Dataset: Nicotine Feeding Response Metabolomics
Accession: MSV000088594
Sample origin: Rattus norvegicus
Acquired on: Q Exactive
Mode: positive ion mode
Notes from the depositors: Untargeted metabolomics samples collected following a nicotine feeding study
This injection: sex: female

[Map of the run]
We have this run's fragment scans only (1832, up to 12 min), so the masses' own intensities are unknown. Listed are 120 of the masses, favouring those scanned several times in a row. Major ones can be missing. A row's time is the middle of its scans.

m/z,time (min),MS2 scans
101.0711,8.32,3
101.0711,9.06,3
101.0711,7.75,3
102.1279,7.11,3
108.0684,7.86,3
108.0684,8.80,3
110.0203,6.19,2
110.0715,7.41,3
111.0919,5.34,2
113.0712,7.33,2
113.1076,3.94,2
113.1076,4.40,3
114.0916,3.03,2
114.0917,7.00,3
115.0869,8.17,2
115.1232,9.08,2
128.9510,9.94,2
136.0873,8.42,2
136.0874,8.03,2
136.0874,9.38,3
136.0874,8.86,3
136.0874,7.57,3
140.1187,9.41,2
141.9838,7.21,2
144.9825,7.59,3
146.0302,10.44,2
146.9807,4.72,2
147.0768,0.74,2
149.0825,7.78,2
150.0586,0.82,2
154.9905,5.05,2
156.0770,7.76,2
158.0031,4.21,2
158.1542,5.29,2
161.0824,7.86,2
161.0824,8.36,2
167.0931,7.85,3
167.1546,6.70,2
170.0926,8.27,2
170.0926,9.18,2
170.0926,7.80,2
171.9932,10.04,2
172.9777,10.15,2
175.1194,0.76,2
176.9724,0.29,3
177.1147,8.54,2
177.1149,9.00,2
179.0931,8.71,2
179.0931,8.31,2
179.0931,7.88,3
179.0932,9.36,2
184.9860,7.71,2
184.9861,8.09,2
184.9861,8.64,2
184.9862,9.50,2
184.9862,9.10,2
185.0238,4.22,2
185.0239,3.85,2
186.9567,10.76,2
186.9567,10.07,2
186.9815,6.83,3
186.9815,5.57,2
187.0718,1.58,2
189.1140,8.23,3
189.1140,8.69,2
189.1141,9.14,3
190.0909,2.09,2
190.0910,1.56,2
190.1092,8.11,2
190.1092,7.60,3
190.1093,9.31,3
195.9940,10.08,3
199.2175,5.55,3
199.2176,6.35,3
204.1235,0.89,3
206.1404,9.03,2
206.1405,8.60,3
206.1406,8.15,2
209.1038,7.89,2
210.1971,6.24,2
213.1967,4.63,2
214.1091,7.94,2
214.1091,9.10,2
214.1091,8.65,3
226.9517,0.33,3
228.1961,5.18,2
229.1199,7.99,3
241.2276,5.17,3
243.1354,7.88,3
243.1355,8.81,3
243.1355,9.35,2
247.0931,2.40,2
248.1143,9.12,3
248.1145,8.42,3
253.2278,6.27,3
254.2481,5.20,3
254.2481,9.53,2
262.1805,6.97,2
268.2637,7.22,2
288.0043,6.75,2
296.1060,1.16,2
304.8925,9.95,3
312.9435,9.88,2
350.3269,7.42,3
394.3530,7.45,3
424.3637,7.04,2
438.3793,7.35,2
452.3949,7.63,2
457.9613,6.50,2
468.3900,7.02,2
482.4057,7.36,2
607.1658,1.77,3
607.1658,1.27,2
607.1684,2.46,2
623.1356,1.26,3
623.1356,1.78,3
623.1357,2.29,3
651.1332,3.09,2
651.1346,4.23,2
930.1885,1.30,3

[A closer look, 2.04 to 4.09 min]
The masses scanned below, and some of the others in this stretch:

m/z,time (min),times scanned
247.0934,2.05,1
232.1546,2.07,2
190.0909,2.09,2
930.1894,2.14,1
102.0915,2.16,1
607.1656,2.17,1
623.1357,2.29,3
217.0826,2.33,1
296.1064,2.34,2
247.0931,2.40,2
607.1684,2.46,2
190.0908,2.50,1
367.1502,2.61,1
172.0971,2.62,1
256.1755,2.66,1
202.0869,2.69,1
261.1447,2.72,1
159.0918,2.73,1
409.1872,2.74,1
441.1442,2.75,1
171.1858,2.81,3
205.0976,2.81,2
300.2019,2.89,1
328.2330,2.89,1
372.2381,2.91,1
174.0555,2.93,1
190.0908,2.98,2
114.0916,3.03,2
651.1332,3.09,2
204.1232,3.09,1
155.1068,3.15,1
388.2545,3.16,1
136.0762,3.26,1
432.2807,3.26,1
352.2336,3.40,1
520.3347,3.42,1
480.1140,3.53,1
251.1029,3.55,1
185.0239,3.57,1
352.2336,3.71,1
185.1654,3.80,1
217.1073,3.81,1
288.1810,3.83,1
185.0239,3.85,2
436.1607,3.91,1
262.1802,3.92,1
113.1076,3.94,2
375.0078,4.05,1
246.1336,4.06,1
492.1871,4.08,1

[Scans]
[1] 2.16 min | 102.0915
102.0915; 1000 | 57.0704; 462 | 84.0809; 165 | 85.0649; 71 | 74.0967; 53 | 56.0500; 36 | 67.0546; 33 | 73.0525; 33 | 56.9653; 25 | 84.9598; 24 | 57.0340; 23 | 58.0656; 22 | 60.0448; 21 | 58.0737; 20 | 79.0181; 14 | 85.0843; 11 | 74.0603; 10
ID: Ion formula C5H12NO+; adduct and structure open.
Annotated peaks: 102.0915: precursor; 85.0649: C5H9O+; 84.0809: C5H10N+; 74.0967: C4H12N+; 67.0546: C5H7+; 60.0448: C2H6NO+; 58.0656: C3H8N+; 57.0704: C4H9+; 57.0340: C3H5O+; 56.0500: C3H6N+

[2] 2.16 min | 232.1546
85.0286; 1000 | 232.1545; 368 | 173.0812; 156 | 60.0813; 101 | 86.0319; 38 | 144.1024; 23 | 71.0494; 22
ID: C11H21NO4, seen as [M+H]+: CAR 4:0. Branching and the place of the chain on the backbone are not determined.
Annotated peaks: 232.1545: precursor; 173.0812: C8H13O4+; 144.1024: C7H14NO2+; 85.0286: C4H5O2+; 71.0494: C4H7O+; 60.0813: C3H10N+

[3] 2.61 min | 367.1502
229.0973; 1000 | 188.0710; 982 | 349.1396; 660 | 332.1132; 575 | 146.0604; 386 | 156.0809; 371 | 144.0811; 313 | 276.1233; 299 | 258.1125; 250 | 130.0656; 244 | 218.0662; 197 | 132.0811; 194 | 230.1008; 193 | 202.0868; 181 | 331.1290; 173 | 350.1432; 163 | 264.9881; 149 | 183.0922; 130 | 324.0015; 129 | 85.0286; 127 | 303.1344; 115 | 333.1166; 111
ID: C17H22N2O7, [M+H]+: 1-beta-D-Glucopyranosyl-L-tryptophan or an isomer (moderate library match). NC(Cc1cn(C2OC(CO)C(O)C(O)C2O)c2ccccc12)C(=O)O.
Annotated peaks: 332.1132: C17H18NO6+; 303.1344: C16H19N2O4+; 276.1233: C15H18NO4+; 258.1125: C15H16NO3+; 229.0973: C13H13N2O2+; 218.0662: C8H12NO6+; 202.0868: C12H12NO2+; 188.0710: C11H10NO2+; 183.0922: C12H11N2+; 156.0809: C11H10N+; 146.0604: C9H8NO+; 144.0811: C10H10N+; 132.0811: C9H10N+; 130.0656: C9H8N+; 85.0286: C4H5O2+

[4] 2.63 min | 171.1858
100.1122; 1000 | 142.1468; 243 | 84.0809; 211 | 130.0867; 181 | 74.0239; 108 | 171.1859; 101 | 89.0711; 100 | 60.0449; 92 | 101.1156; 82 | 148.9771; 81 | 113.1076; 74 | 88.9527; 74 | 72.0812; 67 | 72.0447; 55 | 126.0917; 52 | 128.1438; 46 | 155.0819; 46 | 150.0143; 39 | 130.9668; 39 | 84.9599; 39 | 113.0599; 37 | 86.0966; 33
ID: Ion formula C10H23N2+; adduct and structure open.
Annotated peaks: 171.1859: precursor; 128.1438: C8H18N+; 113.1076: C6H13N2+; 100.1122: C6H14N+; 84.0809: C5H10N+; 72.0812: C4H10N+

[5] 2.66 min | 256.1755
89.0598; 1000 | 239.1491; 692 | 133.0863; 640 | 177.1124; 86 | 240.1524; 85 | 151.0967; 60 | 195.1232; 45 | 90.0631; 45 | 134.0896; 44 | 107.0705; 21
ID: [M+NH4]+ of C10H22O6: pentaethylene glycol, OCCOCCOCCOCCOCCO. Likely class: Organooxygen compounds.
Chance of each structure for C10H22O6 [M+NH4]+: pentaethylene glycol, OCCOCCOCCOCCOCCO: 0.91; something else: 0.09
Annotated peaks: 239.1491: C10H23O6+; 195.1232: C8H19O5+; 177.1124: C8H17O4+; 151.0967: C6H15O4+; 133.0863: C6H13O3+; 89.0598: C4H9O2+

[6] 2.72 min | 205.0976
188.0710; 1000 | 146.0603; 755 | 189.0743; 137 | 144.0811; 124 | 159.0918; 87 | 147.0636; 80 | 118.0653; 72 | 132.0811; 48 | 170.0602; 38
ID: Putatively Tryptophan (C11H12N2O2, [M+H]+): NC(Cc1c[nH]c2ccccc12)C(=O)O Ambiguous: O=C(O)CNCc1c[nH]c2ccccc12 fits too.
Annotated peaks: 188.0710: C11H10NO2+; 170.0602: C11H8NO+; 159.0918: C10H11N2+; 146.0603: C9H8NO+; 144.0811: C10H10N+; 132.0811: C9H10N+; 118.0653: C8H8N+

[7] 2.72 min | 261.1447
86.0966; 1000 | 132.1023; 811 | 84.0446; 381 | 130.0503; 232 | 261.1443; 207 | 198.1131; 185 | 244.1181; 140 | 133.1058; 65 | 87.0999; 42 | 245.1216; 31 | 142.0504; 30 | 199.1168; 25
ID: gamma-Glutamylleucine, C11H20N2O5, [M+H]+, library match (level 2). SMILES CC(C)CC(N=C(O)CCC(N)C(=O)O)C(=O)O Stereochemistry is not determined.
Annotated peaks: 261.1443: precursor; 244.1181: C11H18NO5+; 198.1131: C10H16NO3+; 142.0504: C6H8NO3+; 132.1023: C6H14NO2+; 130.0503: C5H8NO3+; 86.0966: C5H12N+; 84.0446: C4H6NO+

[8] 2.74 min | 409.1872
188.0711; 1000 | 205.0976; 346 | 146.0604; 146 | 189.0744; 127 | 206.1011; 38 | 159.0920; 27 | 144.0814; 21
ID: Elutes with scan 6, and together they fit one molecule, C11H12N2O2, as [M+H]+ there and [2M+H]+ here. That would make the ion C22H25N4O4+.
Annotated peaks: 205.0976: C11H13N2O2+; 188.0711: C11H10NO2+; 146.0604: C9H8NO+

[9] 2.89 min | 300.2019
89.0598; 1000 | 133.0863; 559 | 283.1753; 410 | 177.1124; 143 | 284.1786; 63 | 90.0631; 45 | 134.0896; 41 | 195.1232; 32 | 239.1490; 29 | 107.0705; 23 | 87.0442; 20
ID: [M+NH4]+ of C12H26O7: Hexaethylene glycol, OCCOCCOCCOCCOCCOCCO. Likely class: Organooxygen compounds.
Chance of each structure for C12H26O7 [M+NH4]+: Hexaethylene glycol, OCCOCCOCCOCCOCCOCCO: 0.94; something else: 0.06
Annotated peaks: 283.1753: C12H27O7+; 133.0863: C6H13O3+; 89.0598: C4H9O2+

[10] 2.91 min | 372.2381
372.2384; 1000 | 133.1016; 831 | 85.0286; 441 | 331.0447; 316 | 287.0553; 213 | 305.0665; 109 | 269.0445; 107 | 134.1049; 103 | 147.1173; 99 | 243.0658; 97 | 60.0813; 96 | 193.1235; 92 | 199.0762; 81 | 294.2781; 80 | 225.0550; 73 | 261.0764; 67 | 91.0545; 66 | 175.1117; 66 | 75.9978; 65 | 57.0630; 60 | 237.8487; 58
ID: Lipid: CAR 12:2;O2 (C19H33NO6, [M+H]+). Only the carbons, unsaturation and extra oxygens of the chain are known.
Annotated peaks: 372.2384: precursor; 199.0762: C13H11O2+; 193.1235: C12H17O2+; 175.1117: C12H15O+; 147.1173: C11H15+; 133.1016: C10H13+; 91.0545: C7H7+; 85.0286: C4H5O2+; 60.0813: C3H10N+

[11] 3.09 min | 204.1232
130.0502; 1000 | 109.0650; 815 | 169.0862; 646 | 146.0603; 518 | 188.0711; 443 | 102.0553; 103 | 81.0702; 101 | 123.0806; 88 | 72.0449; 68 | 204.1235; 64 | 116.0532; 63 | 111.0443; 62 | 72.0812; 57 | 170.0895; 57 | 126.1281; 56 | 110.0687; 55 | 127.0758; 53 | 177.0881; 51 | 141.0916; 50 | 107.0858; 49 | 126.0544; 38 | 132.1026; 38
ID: Ion formula C9H18NO4+; adduct and structure open.
Annotated peaks: 204.1235: precursor; 169.0862: C9H13O3+; 141.0916: C8H13O2+; 130.0502: C5H8NO3+; 127.0758: C7H11O2+; 126.1281: C8H16N+; 123.0806: C8H11O+; 111.0443: C6H7O2+; 109.0650: C7H9O+; 107.0858: C8H11+; 102.0553: C4H8NO2+; 81.0702: C6H9+; 72.0812: C4H10N+; 72.0449: C3H6NO+

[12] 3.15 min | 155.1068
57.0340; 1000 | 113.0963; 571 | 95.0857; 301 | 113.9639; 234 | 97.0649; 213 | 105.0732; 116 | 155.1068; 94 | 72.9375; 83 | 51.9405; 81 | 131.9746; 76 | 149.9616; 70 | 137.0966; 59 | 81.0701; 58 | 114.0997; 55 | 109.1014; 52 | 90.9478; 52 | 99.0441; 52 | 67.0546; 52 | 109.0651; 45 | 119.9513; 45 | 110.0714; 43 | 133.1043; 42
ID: C9H15O2+; most likely C9H14O2 as [M+H]+. No structure assigned. Likely class: Organooxygen compounds.
Chance of each structure for C9H14O2 [M+H]+: non-3-ene-2,7-dione, CCC(=O)CCC=CC(C)=O: 0.26; 4-methyloct-3-ene-2,6-dione, CCC(=O)CC(C)=CC(C)=O: 0.15; 4-methyloct-4-ene-3,6-dione, CCC(=O)C=C(C)C(=O)CC: 0.05; something else: 0.54
Annotated peaks: 155.1068: precursor; 137.0966: C9H13O+; 113.0963: C7H13O+; 109.1014: C8H13+; 109.0651: C7H9O+; 99.0441: C5H7O2+; 97.0649: C6H9O+; 95.0857: C7H11+; 81.0701: C6H9+; 67.0546: C5H7+; 57.0340: C3H5O+

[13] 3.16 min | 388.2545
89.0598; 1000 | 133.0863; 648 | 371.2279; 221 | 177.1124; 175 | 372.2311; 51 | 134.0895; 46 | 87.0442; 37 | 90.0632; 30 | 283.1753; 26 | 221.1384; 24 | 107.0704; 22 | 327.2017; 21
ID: [M+NH4]+ of C16H34O9: Octaethylene glycol, OCCOCCOCCOCCOCCOCCOCCOCCO. Likely class: Organooxygen compounds.
Chance of each structure for C16H34O9 [M+NH4]+: Octaethylene glycol, OCCOCCOCCOCCOCCOCCOCCOCCO: 0.90; something else: 0.10
Annotated peaks: 371.2279: C16H35O9+; 177.1124: C8H17O4+; 133.0863: C6H13O3+; 89.0598: C4H9O2+

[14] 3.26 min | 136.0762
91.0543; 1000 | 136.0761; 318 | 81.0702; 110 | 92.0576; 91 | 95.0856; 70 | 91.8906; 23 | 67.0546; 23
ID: Ion formula C8H10NO+; adduct and structure open. Likely class: Benzene and substituted derivatives.
Annotated peaks: 136.0761: precursor; 91.0543: C7H7+; 81.0702: C6H9+

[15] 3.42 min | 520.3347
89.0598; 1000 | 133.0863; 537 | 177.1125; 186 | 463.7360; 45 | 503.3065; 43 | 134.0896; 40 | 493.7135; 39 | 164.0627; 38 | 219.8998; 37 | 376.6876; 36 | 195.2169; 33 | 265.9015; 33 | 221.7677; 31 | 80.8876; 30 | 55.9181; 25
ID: Formula C22H46O12, ion [M+NH4]+. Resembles undecaethylene glycol (OCCOCCOCCOCCOCCOCCOCCOCCOCCOCCOCCO) but not peak for peak; possibly an isomer.
Annotated peaks: 503.3065: C22H47O12+; 177.1125: C8H17O4+; 133.0863: C6H13O3+; 89.0598: C4H9O2+

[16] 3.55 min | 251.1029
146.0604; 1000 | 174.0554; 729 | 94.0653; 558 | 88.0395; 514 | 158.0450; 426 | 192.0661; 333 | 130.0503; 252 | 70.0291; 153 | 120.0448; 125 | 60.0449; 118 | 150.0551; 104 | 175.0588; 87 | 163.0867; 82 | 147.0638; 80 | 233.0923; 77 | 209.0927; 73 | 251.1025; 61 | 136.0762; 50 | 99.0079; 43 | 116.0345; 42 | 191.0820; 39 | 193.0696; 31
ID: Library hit: CC(=O)NC(CC(=O)c1ccccc1N)C(=O)O; C12H14N2O4; [M+H]+. A positional isomer or stereoisomer could give the same spectrum.
Annotated peaks: 251.1025: precursor; 233.0923: C12H13N2O3+; 209.0927: C10H13N2O3+; 192.0661: C10H10NO3+; 191.0820: C10H11N2O2+; 174.0554: C10H8NO2+; 163.0867: C9H11N2O+; 158.0450: C6H8NO4+; 150.0551: C8H8NO2+; 146.0604: C9H8NO+; 136.0762: C8H10NO+; 130.0503: C5H8NO3+; 120.0448: C7H6NO+; 116.0345: C4H6NO3+; 99.0079: C4H3O3+; 94.0653: C6H8N+; 88.0395: C3H6NO2+; 70.0291: C3H4NO+; 60.0449: C2H6NO+

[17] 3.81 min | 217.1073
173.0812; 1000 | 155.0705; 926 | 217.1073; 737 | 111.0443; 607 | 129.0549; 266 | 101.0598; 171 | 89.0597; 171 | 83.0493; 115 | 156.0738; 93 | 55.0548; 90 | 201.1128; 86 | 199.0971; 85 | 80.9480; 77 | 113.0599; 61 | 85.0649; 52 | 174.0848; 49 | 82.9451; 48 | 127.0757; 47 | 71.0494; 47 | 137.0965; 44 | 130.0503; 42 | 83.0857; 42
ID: Ion formula C10H17O5+; adduct and structure open.
Annotated peaks: 217.1073: precursor; 199.0971: C10H15O4+; 173.0812: C8H13O4+; 155.0705: C8H11O3+; 137.0965: C9H13O+; 129.0549: C6H9O3+; 127.0757: C7H11O2+; 113.0599: C6H9O2+; 111.0443: C6H7O2+; 101.0598: C5H9O2+; 89.0597: C4H9O2+; 85.0649: C5H9O+; 83.0857: C6H11+; 83.0493: C5H7O+; 71.0494: C4H7O+; 55.0548: C4H7+

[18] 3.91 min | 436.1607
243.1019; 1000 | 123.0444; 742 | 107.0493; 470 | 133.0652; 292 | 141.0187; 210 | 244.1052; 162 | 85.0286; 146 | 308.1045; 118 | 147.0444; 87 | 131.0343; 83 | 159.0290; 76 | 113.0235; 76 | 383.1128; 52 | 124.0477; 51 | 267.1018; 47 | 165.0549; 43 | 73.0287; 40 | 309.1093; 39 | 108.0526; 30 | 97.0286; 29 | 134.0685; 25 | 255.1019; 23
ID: C21H26NO9+; most likely C21H22O9 as [M+NH4]+. No structure assigned. Likely class: Isoflavonoids.
Chance of each structure for C21H22O9 [M+NH4]+: Equol 7-O-glucuronide, O=C(O)C1OC(Oc2ccc3c(c2)OCC(c2ccc(O)cc2)C3)C(O)C(O)C1O: 0.27; Equol 4'-O-glucuronide, O=C(O)C1OC(Oc2ccc(C3COc4cc(O)ccc4C3)cc2)C(O)C(O)C1O: 0.09; something else: 0.64
Annotated peaks: 383.1128: C21H19O7+; 308.1045: C19H16O4+•; 267.1018: C17H15O3+; 243.1019: C15H15O3+; 165.0549: C9H9O3+; 159.0290: C6H7O5+; 147.0444: C9H7O2+; 141.0187: C6H5O4+; 133.0652: C9H9O+; 131.0343: C5H7O4+; 123.0444: C7H7O2+; 113.0235: C5H5O3+; 107.0493: C7H7O+; 85.0286: C4H5O2+; 73.0287: C3H5O2+

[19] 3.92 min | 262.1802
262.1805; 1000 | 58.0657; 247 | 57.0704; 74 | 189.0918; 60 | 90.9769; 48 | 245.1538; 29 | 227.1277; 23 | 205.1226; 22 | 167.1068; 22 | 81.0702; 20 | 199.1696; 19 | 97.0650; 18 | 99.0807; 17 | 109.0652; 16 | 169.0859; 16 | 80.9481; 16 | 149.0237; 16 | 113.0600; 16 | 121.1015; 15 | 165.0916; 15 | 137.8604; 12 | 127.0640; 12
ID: Ion formula C16H24NO2+; adduct and structure open.
Annotated peaks: 262.1805: precursor; 245.1538: C16H21O2+; 205.1226: C13H17O2+; 189.0918: C12H13O2+; 167.1068: C10H15O2+; 165.0916: C10H13O2+; 121.1015: C9H13+; 113.0600: C6H9O2+; 109.0652: C7H9O+; 99.0807: C6H11O+; 97.0650: C6H9O+; 81.0702: C6H9+; 58.0657: C3H8N+; 57.0704: C4H9+

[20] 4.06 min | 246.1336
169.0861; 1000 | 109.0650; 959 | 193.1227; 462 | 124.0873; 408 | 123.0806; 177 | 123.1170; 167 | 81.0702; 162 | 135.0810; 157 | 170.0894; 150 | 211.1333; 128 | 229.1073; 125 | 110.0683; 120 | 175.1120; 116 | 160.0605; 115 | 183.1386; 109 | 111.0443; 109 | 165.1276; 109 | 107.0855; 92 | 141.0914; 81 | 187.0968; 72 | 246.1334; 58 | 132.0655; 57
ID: C11H20NO5+; most likely C11H16O5 as [M+NH4]+. No structure assigned.
Annotated peaks: 246.1334: precursor; 229.1073: C11H17O5+; 187.0968: C9H15O4+; 169.0861: C9H13O3+; 160.0605: C6H10NO4+; 141.0914: C8H13O2+; 135.0810: C9H11O+; 123.1170: C9H15+; 123.0806: C8H11O+; 111.0443: C6H7O2+; 109.0650: C7H9O+; 107.0855: C8H11+; 81.0702: C6H9+

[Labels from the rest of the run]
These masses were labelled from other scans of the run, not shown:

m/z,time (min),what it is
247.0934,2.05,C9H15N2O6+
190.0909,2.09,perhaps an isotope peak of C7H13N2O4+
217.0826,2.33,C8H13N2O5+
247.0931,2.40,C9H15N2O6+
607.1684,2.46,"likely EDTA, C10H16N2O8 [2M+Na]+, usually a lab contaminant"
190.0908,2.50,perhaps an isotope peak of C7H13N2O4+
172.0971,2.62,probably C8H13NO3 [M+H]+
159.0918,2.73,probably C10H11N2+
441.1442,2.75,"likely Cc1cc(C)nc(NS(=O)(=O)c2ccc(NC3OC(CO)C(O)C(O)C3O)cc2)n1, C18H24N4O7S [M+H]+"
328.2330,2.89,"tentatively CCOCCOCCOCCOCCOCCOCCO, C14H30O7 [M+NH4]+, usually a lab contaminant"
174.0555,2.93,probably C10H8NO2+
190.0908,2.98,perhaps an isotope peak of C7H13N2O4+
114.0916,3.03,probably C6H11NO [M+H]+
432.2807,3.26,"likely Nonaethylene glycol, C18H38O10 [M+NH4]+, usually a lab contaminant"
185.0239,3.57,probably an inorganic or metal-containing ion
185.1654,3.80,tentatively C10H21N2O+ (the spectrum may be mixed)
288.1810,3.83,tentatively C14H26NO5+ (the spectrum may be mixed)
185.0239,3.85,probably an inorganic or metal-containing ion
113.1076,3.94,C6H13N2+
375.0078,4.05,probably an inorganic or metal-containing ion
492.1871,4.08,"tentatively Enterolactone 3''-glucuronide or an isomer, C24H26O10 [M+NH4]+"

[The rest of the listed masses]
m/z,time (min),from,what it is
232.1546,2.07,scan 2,"putatively CAR 4:0, C11H21NO4 [M+H]+"
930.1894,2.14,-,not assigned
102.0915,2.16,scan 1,C5H12NO+
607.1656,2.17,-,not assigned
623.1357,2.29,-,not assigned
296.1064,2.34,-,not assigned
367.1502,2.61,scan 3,"tentatively 1-beta-D-Glucopyranosyl-L-tryptophan or an isomer, C17H22N2O7 [M+H]+"
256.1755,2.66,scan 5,"pentaethylene glycol, C10H22O6 [M+NH4]+, usually a lab contaminant"
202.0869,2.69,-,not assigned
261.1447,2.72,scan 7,"putatively gamma-Glutamylleucine or an isomer, C11H20N2O5 [M+H]+"
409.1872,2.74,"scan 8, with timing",probably [2M+H]+ of the molecule that gives 205.0976 (putatively Tryptophan or an isomer)
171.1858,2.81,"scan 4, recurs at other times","C10H23N2+ (perhaps background, or a peak's tail)"
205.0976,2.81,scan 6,"putatively Tryptophan or an isomer, C11H12N2O2 [M+H]+"
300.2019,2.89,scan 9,"Hexaethylene glycol, C12H26O7 [M+NH4]+, usually a lab contaminant"
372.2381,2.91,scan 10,"CAR 12:2;O2, C19H33NO6 [M+H]+"
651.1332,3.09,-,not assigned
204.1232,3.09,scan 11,C9H18NO4+
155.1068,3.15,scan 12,probably C9H14O2 [M+H]+
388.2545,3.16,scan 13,"Octaethylene glycol, C16H34O9 [M+NH4]+, usually a lab contaminant"
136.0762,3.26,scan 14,C8H10NO+
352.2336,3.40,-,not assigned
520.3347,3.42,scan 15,"tentatively undecaethylene glycol or an isomer, C22H46O12 [M+NH4]+, usually a lab contaminant"
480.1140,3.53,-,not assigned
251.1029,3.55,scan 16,"putatively CC(=O)NC(CC(=O)c1ccccc1N)C(=O)O, C12H14N2O4 [M+H]+"
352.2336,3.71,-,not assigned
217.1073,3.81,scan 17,C10H17O5+
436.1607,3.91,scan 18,probably C21H22O9 [M+NH4]+
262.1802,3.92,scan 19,C16H24NO2+
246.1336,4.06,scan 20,probably C11H16O5 [M+NH4]+

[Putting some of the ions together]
- At 2.81 min, 2 masses probably come from one molecule, putatively Tryptophan or an isomer (C11H12N2O2): 205.0976 [M+H]+ and 409.1872 [2M+H]+.